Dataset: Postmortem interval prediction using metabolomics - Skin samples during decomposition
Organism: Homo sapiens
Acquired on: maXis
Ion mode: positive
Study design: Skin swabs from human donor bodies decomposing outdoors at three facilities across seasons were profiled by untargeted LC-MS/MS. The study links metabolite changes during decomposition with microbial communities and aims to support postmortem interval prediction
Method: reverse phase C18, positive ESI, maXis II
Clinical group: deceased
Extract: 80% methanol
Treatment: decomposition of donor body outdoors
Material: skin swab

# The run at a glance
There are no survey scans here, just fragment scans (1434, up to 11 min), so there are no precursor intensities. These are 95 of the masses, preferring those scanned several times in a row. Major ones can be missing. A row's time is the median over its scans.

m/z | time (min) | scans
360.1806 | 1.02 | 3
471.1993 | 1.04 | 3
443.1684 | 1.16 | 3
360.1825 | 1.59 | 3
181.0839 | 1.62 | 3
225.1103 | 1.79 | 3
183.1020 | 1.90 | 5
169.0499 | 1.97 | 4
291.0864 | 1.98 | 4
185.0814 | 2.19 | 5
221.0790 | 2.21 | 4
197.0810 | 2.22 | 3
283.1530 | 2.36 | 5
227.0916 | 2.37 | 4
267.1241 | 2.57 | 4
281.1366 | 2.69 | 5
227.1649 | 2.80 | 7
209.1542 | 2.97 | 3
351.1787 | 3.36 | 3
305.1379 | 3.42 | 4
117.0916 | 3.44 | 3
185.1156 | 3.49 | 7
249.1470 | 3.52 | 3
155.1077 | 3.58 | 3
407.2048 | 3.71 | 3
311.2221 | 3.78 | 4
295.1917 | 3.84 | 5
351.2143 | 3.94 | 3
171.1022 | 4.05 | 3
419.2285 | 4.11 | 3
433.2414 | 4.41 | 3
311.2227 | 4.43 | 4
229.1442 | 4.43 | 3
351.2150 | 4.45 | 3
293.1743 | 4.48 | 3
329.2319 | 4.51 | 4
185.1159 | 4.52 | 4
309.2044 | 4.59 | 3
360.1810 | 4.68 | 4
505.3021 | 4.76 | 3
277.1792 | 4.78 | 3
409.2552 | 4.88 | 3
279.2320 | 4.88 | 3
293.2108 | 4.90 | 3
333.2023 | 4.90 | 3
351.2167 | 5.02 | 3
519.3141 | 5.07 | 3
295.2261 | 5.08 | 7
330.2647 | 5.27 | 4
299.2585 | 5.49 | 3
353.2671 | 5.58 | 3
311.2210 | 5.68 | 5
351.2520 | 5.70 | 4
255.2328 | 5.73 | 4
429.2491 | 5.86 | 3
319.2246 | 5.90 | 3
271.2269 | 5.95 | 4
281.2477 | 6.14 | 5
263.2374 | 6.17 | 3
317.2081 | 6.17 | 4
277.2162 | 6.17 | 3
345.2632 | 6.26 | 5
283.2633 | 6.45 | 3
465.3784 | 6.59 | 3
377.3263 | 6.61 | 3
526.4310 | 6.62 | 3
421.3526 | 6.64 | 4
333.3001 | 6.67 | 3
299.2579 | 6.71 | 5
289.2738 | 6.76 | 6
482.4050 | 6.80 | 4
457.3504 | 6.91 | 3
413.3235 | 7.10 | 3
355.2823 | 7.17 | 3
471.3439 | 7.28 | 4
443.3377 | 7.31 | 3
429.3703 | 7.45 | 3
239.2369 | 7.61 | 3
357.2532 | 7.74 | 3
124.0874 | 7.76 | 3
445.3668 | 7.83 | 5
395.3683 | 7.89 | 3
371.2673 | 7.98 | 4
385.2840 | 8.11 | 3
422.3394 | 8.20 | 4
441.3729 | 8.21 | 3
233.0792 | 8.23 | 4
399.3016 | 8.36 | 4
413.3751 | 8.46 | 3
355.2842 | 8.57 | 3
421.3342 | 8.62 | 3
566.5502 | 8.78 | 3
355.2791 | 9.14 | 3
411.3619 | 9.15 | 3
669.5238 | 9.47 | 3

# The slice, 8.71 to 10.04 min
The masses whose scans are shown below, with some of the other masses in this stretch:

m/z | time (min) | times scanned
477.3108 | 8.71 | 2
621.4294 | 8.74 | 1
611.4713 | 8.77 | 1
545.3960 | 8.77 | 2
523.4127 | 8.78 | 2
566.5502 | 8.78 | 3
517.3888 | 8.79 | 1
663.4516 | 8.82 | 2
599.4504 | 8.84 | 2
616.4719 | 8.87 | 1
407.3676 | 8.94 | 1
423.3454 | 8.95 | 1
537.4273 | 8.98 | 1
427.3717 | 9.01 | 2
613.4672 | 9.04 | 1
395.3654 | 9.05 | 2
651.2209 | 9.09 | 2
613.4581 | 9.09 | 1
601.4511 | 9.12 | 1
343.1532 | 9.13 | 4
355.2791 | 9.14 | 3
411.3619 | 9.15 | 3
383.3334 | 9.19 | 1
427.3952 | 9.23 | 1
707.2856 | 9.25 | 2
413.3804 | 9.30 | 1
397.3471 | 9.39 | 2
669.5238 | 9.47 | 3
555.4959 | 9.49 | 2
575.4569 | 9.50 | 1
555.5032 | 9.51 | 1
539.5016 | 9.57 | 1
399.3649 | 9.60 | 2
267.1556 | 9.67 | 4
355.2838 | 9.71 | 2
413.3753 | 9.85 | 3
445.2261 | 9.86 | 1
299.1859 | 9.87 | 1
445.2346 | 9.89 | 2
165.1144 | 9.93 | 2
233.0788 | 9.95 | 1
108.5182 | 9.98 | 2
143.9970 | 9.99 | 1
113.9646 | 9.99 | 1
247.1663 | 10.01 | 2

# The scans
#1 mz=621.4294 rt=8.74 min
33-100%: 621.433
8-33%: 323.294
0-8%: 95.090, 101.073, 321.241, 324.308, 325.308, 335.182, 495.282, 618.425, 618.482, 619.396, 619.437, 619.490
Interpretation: Best ion formula, uncertain: C34H62NaO8+. This ion alone may not settle the call.

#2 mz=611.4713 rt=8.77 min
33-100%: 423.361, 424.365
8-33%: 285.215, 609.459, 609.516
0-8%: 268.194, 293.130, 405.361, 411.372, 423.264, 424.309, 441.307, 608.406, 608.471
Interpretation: Likely formula C39H62O5 ([M+H]+, ion C39H63O5+). A better scan would help confirm this. Estimated probability 0.77.
Fragment ions:
- 405.361: C23H49O5+
- 423.361: C30H47O+ (C9H16O4 lost)

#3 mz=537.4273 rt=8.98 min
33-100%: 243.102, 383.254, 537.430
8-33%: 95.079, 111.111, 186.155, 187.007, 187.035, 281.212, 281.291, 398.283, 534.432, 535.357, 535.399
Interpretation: Candidate ion formulas, none certain: C29H62O6P+, score 0.11.

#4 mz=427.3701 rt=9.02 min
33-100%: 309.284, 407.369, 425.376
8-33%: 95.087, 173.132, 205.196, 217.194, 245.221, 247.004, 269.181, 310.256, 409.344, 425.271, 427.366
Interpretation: By mass alone: 95.087 C7H11+.

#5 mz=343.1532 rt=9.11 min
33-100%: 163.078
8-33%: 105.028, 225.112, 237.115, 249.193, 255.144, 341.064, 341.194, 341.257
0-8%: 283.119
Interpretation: The ion is C20H23O5+. A better scan would help confirm this. Much of the strong signal is not assigned to this ion.

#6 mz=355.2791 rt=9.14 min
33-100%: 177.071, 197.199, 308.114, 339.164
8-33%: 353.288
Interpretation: Best ion formula, uncertain: C21H39O4+. A better scan would help confirm this.

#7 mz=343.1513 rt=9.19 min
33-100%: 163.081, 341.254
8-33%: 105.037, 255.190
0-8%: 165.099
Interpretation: Tentatively Di(propylene glycol) dibenzoate, CC(COCC(C)OC(=O)c1ccccc1)OC(=O)c1ccccc1 (C20H22O5, [M+H]+). Much of the strong signal is not assigned to this ion.

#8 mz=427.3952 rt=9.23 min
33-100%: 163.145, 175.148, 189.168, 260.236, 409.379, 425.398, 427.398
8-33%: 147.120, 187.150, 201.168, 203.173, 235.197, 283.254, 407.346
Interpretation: Best ion formula, uncertain: C30H51O+. A better scan would help confirm this. Much of the strong signal is not assigned to this ion.

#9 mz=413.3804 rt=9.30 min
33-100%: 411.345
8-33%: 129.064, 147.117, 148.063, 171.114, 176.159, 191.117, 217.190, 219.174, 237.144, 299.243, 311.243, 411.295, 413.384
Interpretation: Best ion formula, uncertain: C29H49O+. A better scan would help confirm this. Much of the strong signal is not assigned to this ion.

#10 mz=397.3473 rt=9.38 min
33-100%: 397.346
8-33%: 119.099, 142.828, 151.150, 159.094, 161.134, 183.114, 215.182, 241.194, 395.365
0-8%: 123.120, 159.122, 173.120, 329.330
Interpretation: Best ion formula, uncertain: C28H45O+. A better scan would help confirm this.

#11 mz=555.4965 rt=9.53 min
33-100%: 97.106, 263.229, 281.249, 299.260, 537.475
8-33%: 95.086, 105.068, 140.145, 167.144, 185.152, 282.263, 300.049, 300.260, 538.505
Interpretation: Best ion formula, uncertain: C34H67O5+. Much of the strong signal is not assigned to this ion.

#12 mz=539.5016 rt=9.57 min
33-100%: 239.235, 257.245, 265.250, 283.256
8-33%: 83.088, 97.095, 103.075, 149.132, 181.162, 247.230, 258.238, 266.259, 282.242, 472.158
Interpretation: Best ion formula, uncertain: C34H67O4+. Much of the strong signal is not assigned to this ion.

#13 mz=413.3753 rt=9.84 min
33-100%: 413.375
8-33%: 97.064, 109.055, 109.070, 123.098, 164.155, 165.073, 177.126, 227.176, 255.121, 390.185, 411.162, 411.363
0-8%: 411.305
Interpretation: Best ion formula, uncertain: C29H49O+. A better scan would help confirm this.

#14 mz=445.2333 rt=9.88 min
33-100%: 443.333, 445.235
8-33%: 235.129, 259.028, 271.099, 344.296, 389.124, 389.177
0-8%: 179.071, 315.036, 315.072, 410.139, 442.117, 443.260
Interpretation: Best ion formula, uncertain: C20H39NaO7P+. A better scan would help confirm this.

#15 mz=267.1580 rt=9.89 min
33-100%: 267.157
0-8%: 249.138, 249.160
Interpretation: The ion is C15H23O4+. A better scan would help confirm this.

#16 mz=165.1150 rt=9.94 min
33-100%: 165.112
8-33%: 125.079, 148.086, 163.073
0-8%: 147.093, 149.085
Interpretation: Best ion formula, uncertain: C8H13N4+. A better scan would help confirm this.

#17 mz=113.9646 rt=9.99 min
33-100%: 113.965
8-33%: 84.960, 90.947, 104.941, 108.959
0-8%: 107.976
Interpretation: Reads as iron adduct ion (FeC2H4NO+). A better scan would help confirm this. Estimated probability 0.94.

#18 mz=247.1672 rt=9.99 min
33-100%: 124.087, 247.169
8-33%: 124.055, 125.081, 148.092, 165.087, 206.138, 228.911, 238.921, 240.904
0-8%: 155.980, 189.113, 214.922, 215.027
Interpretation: The ion is C12H19N6+. A better scan would help confirm this. Estimated probability 0.97.
Fragment ions:
- 124.087: C6H10N3+ (C6H9N3 lost)
- 125.081: C5H9N4+ (C7H10N2 lost)
- 165.087: C6H9N6+ (C6H10 lost)
- 189.113: C10H13N4+ (C2H6N2 lost)
- 247.169: C12H19N6+ (precursor)

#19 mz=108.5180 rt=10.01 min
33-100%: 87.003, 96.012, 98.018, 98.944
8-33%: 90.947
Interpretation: Reads as inorganic or metal-containing ion. A better scan would help confirm this. Estimated probability 0.77.

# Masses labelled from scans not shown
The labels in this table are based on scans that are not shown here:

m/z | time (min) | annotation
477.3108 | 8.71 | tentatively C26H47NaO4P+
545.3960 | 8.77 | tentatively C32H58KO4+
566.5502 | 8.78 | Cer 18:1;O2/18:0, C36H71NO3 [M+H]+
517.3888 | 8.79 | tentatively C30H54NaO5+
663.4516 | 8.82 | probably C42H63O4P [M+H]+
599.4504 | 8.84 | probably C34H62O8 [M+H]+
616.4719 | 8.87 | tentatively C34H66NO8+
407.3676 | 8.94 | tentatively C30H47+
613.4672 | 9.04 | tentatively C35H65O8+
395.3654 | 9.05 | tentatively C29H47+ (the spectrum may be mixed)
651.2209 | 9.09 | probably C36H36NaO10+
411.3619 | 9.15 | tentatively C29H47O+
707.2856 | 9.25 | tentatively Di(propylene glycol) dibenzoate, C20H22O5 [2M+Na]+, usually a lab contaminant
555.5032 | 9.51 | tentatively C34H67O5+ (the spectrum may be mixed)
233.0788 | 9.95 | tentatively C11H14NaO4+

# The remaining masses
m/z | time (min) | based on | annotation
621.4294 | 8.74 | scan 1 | tentatively C34H62NaO8+
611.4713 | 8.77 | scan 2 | probably C39H62O5 [M+H]+
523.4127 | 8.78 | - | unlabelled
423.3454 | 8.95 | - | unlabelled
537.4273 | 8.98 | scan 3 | unlabelled
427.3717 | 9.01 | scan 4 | unlabelled
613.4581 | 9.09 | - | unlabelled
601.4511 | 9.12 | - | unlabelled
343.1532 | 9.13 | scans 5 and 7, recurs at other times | tentatively Di(propylene glycol) dibenzoate, C20H22O5 [M+H]+ (the spectrum may be mixed), usually a lab contaminant (perhaps background, or a peak's tail)
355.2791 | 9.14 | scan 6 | tentatively C21H39O4+
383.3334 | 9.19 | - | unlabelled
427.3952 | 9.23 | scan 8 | tentatively C30H51O+ (the spectrum may be mixed)
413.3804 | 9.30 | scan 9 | tentatively C29H49O+ (the spectrum may be mixed)
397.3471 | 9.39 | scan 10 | tentatively C28H45O+
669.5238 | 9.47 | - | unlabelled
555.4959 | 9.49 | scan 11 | tentatively C34H67O5+ (the spectrum may be mixed)
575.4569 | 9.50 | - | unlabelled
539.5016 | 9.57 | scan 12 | tentatively C34H67O4+ (the spectrum may be mixed)
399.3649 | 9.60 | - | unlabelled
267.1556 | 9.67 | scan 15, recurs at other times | probably C15H23O4+ (perhaps background, or a peak's tail)
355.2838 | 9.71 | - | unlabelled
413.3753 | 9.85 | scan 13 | tentatively C29H49O+
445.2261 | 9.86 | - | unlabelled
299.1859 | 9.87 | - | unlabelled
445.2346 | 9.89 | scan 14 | tentatively C20H39NaO7P+
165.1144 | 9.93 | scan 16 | tentatively C8H13N4+
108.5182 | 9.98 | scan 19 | probably an inorganic or metal-containing ion
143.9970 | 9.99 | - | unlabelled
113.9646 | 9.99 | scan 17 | probably an iron adduct ion
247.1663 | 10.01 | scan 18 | probably C12H19N6+